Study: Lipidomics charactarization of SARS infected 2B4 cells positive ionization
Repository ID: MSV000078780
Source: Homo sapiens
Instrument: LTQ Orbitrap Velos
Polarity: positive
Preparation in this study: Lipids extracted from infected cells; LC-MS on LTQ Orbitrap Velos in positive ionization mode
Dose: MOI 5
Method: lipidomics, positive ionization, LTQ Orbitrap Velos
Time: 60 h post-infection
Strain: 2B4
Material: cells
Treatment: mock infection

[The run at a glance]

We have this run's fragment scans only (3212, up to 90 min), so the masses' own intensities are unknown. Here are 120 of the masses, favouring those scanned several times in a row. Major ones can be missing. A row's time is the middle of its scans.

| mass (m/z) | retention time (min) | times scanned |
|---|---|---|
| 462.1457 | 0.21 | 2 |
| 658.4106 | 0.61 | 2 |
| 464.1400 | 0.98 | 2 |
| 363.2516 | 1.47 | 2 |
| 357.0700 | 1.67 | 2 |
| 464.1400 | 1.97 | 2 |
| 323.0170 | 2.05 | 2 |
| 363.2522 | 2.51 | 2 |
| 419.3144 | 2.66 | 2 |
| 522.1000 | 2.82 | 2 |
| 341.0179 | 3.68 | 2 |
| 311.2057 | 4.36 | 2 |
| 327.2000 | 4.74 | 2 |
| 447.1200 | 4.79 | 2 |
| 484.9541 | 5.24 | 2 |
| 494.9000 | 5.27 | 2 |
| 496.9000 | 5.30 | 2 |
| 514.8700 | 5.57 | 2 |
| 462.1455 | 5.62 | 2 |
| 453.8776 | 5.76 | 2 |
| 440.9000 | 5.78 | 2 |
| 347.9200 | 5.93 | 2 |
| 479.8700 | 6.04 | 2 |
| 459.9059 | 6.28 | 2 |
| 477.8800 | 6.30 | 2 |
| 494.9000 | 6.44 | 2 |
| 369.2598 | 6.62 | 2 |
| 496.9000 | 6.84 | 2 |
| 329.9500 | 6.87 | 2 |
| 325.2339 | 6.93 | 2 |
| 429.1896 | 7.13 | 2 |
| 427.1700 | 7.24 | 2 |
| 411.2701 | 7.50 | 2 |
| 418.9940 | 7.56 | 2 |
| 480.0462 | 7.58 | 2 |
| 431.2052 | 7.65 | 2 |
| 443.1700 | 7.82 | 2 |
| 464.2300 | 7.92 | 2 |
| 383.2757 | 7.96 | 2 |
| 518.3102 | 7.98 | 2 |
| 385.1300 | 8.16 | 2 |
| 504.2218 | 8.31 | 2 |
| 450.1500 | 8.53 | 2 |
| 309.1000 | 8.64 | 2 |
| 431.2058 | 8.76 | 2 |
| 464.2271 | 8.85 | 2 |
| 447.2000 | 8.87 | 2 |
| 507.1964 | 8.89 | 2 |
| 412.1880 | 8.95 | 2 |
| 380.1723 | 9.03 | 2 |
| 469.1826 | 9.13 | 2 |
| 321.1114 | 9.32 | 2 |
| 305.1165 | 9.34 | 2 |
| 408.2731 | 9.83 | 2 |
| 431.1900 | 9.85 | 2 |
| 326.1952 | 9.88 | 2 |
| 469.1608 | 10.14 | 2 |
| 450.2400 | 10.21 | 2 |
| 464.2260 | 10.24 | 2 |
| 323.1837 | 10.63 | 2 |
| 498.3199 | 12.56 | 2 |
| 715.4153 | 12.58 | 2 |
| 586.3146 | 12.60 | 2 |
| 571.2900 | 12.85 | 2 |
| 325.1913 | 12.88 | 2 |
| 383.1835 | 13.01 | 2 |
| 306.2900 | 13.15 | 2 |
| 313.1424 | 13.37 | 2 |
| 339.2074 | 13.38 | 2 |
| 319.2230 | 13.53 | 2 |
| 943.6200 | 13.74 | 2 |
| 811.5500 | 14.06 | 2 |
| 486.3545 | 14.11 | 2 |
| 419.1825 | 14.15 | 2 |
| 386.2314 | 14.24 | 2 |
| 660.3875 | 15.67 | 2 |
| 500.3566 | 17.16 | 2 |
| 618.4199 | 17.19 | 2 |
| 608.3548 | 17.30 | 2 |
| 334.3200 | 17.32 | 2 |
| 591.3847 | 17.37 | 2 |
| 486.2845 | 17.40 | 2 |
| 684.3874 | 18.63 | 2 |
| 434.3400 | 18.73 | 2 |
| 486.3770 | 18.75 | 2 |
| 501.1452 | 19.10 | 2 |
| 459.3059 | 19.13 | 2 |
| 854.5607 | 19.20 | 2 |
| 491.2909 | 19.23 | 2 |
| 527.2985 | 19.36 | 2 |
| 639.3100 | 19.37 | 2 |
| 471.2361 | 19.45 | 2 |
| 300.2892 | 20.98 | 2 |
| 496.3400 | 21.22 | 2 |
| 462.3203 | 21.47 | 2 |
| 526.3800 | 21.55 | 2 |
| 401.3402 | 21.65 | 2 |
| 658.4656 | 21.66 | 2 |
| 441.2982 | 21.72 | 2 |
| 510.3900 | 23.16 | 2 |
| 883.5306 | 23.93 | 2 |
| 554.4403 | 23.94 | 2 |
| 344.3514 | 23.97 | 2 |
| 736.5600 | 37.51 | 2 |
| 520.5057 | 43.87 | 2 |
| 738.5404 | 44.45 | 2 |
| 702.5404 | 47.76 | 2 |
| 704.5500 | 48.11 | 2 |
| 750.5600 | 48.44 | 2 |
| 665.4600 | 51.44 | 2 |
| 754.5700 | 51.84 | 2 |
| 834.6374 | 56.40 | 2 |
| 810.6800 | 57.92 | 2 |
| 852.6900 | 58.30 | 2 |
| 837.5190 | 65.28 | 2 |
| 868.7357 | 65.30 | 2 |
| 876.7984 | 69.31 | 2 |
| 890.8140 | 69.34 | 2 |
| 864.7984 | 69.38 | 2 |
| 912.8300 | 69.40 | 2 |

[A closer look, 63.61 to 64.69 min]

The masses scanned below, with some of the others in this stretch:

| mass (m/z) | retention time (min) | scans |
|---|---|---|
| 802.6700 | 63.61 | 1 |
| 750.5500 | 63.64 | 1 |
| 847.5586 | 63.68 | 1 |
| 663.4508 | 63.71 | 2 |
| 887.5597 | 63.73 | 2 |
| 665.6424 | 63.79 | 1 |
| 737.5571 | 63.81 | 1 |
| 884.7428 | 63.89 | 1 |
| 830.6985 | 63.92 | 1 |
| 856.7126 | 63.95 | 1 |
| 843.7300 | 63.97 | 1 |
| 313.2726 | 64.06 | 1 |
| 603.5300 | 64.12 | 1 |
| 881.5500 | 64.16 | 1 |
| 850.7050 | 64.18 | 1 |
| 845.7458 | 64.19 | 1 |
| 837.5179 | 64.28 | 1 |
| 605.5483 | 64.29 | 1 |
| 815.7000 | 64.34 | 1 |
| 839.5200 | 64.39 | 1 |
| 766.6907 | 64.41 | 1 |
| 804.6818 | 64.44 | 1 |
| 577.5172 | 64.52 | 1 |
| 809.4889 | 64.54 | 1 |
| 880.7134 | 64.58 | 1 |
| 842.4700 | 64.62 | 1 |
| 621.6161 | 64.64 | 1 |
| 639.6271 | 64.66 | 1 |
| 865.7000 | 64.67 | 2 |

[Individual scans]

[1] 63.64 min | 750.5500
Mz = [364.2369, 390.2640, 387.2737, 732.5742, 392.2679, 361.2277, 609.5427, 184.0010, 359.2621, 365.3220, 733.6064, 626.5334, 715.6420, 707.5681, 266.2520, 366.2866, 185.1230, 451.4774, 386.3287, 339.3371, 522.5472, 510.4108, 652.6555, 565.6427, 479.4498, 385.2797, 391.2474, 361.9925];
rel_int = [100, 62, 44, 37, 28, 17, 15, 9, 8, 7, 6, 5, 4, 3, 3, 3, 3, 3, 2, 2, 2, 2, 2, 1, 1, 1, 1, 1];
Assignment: Candidate ion formulas, none certain: C43H76NO9+ 0.22. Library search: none.

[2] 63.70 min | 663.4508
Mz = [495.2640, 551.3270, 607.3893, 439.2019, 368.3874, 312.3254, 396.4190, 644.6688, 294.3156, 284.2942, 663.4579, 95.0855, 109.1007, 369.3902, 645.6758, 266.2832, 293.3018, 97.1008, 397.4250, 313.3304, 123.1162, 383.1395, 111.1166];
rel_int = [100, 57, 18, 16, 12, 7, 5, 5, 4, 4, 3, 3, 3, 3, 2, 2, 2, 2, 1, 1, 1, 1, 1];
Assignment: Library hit: Tris(2,4-di-tert-butylphenyl)phosphate; C42H63O4P; [M+H]+; CC(C)(C)c1ccc(OP(=O)(Oc2ccc(C(C)(C)C)cc2C(C)(C)C)Oc2ccc(C(C)(C)C)cc2C(C)(C)C)c(C(C)(C)C)c1. (Organic phosphoric acids and derivatives).
Peak assignments:
- 383.1395 = C22H24O4P+
- 439.2019 = C26H32O4P+
- 495.2640 = C30H40O4P+
- 551.3270 = C34H48O4P+
- 607.3893 = C38H56O4P+ (C4H8 lost)
- 663.4579 = C42H64O4P+ precursor

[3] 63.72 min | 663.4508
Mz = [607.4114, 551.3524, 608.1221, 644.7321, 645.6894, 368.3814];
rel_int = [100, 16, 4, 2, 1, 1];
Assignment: The ion is C42H64O4P+. This scan alone may not settle the call.

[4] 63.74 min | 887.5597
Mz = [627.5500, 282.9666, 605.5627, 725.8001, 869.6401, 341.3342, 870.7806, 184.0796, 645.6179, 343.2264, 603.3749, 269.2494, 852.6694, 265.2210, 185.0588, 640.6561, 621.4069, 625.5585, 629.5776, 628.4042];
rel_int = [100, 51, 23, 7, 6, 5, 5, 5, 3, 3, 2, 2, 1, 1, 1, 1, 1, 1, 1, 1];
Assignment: Likely formula C45H85O13P ([M+Na]+, ion C45H85NaO13P+). Estimated probability 0.93. Likely class: Glycerophospholipids. This scan alone may not settle the call.

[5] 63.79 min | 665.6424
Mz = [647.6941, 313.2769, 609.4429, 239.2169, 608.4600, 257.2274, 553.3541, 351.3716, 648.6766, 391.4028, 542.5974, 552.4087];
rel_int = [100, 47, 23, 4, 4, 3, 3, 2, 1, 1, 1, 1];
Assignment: Tentative composition C43H85O4+. Much of the strong signal is not assigned to this ion.

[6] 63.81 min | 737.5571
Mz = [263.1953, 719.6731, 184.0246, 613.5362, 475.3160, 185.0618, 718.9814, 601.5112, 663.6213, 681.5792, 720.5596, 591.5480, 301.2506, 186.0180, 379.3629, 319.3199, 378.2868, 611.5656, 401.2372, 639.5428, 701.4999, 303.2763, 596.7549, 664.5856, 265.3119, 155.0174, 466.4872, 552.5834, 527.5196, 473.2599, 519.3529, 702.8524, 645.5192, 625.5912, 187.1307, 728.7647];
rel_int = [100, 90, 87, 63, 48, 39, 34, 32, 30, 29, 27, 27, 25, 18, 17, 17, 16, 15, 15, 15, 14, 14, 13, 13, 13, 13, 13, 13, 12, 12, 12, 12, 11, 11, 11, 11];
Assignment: Tentative composition C42H78N2O6P+. This scan alone may not settle the call.

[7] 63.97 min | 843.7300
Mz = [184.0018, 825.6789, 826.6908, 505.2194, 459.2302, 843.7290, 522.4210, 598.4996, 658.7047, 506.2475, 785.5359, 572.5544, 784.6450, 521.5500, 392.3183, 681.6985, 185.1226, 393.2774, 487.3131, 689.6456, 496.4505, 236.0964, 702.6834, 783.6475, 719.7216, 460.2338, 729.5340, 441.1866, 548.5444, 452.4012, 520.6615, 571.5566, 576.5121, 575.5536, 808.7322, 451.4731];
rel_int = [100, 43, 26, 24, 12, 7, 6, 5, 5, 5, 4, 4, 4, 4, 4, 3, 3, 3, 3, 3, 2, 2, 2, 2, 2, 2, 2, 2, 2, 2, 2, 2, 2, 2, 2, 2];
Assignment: Tentative composition C49H100N2O6P+. This scan alone may not settle the call.

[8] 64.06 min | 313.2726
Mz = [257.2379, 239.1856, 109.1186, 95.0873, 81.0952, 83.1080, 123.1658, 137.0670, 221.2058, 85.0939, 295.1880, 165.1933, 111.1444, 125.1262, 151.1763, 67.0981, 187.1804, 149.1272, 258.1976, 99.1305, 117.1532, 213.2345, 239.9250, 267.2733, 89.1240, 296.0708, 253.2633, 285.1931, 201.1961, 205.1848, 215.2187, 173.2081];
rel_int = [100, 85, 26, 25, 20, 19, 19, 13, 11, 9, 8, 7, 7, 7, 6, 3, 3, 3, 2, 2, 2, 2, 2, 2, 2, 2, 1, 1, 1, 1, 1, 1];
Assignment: Tentative composition C19H37O3+. This scan alone may not settle the call. Much of the strong signal is not assigned to this ion.

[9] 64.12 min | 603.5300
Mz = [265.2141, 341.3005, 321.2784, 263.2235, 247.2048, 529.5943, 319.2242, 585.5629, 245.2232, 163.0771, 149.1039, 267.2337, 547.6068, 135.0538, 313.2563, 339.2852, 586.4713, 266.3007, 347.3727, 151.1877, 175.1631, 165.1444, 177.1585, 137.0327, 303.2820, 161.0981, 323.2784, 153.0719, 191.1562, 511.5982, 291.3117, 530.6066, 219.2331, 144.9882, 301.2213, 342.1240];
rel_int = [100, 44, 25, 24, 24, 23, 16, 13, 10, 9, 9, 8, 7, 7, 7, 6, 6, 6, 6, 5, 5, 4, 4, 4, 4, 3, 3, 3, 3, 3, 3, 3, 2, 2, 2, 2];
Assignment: Tentative composition C39H71O4+. Estimated probability 0.60.
Peak assignments:
- 245.2232 = C18H29+
- 247.2048 = C17H27O+
- 263.2235 = C14H31O4+
- 265.2141 = C17H29O2+
- 267.2337 = C17H31O2+
- 319.2242 = C20H31O3+
- 321.2784 = C21H37O2+
- 339.2852 = C21H39O3+
- 341.3005 = C21H41O3+

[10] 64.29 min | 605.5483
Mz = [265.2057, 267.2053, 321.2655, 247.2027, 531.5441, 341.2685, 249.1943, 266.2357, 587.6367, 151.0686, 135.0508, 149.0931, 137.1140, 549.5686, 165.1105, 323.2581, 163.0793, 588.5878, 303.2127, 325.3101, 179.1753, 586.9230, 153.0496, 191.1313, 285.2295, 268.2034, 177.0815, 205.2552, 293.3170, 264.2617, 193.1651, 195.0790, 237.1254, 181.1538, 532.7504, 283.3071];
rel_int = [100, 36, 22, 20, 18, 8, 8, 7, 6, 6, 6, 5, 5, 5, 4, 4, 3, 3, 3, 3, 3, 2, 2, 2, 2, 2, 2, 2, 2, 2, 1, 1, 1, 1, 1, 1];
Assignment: Tentative composition C39H73O4+. This scan alone may not settle the call.

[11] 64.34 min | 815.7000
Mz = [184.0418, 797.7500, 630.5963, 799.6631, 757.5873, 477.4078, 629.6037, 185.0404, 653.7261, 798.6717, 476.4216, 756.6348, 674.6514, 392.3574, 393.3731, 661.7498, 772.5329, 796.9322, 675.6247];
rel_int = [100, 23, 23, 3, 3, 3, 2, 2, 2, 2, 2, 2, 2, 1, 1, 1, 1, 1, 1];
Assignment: A weak lead: SM 42:1;O2, C47H95N2O6P, [M+H]+. This scan alone may not settle the call. Estimated probability 0.67.

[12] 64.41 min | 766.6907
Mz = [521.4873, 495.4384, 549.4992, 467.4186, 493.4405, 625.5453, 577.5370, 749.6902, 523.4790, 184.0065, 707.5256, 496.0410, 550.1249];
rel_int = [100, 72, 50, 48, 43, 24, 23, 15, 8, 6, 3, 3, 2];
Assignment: Tentative composition C47H92NO6+. Estimated probability 0.85.
Peak assignments:
- 495.4384 = C31H59O4+
- 521.4873 = C34H65O3+
- 625.5453 = C38H73O6+

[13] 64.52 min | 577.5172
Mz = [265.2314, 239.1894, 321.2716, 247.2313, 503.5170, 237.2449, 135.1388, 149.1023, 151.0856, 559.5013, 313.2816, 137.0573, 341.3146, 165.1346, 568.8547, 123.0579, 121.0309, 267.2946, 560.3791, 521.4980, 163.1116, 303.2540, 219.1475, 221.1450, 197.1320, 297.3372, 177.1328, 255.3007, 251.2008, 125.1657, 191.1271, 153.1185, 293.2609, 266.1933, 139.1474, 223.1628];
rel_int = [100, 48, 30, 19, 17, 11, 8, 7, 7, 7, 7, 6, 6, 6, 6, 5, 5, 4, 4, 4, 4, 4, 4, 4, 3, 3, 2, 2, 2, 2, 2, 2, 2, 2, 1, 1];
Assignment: Tentative composition C37H69O4+. This scan alone may not settle the call. Much of the strong signal is not assigned to this ion.

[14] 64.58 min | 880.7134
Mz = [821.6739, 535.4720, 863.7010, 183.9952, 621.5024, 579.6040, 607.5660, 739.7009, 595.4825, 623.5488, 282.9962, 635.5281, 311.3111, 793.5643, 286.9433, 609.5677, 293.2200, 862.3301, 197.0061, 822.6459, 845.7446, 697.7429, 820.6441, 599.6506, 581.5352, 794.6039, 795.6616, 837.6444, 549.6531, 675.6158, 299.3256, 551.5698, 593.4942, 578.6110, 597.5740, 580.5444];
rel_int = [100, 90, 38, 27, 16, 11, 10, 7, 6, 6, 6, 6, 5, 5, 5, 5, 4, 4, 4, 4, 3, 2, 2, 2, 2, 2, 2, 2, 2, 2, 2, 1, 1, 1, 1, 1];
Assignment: Probably PC O-44:4, C52H98NO7P, as [M+H]+. This scan alone may not settle the call. Estimated probability 0.76.
Peak assignments:
- 535.4720 = C34H63O4+
- 595.4825 = C36H68O4P+
- 607.5660 = C39H75O4+
- 623.5488 = C39H76O3P+
- 739.7009 = C50H91O3+
- 821.6739 = C50H94O6P+ (C2H5NO lost)

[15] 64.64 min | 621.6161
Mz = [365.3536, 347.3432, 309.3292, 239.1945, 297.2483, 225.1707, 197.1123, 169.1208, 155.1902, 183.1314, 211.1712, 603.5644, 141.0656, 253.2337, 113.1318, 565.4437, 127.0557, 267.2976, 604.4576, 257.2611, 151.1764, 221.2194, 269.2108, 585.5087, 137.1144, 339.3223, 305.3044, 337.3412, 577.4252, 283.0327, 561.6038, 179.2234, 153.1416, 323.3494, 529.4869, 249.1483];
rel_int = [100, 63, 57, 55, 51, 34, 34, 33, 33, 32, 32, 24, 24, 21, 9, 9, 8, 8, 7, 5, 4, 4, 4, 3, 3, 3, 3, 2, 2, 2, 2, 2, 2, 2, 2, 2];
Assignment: Tentative composition C41H81O3+. This scan alone may not settle the call. Much of the strong signal is not assigned to this ion.

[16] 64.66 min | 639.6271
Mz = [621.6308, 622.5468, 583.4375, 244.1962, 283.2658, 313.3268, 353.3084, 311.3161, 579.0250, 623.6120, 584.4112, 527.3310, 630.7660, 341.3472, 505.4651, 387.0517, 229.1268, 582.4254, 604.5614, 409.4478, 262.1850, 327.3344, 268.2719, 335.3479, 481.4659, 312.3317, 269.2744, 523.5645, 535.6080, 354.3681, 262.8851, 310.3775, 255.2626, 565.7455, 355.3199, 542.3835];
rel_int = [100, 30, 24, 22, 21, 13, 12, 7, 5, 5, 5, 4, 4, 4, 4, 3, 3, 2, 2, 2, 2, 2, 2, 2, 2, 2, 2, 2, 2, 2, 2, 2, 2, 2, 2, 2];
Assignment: Tentative composition C41H83O4+. This scan alone may not settle the call. Much of the strong signal is not assigned to this ion.

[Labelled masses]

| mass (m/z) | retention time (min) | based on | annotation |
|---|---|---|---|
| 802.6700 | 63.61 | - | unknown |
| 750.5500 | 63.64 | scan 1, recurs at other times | unknown (perhaps background, or a peak's tail) |
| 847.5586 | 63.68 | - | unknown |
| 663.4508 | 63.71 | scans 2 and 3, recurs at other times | putatively Tris(2,4-di-tert-butylphenyl)phosphate, C42H63O4P [M+H]+, usually a lab contaminant (perhaps background, or a peak's tail) |
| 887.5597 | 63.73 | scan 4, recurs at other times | probably C45H85O13P [M+Na]+ (perhaps background, or a peak's tail) |
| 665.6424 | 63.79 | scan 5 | tentatively C43H85O4+ (the spectrum may be mixed) |
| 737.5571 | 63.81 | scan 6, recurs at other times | tentatively C42H78N2O6P+ (perhaps background, or a peak's tail) |
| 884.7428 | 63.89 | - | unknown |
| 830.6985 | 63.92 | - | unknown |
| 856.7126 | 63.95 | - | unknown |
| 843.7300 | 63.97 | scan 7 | tentatively C49H100N2O6P+ |
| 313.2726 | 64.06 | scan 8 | tentatively C19H37O3+ (the spectrum may be mixed) |
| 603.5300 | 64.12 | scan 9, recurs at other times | tentatively C39H71O4+ (perhaps background, or a peak's tail) |
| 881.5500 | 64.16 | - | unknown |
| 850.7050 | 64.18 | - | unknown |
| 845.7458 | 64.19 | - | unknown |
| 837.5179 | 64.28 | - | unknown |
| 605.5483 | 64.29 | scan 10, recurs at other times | tentatively C39H73O4+ (perhaps background, or a peak's tail) |
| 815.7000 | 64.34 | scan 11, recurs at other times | tentatively SM 42:1;O2, C47H95N2O6P [M+H]+ (perhaps background, or a peak's tail) |
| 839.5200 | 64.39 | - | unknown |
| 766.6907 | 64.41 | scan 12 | tentatively C47H92NO6+ |
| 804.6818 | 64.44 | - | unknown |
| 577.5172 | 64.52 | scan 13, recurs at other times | tentatively C37H69O4+ (the spectrum may be mixed) (perhaps background, or a peak's tail) |
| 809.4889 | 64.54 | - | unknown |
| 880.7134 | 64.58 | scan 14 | likely PC O-44:4, C52H98NO7P [M+H]+ |
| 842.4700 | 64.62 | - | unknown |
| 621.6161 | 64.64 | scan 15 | tentatively C41H81O3+ (the spectrum may be mixed) |
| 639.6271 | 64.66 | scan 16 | tentatively C41H83O4+ (the spectrum may be mixed) |
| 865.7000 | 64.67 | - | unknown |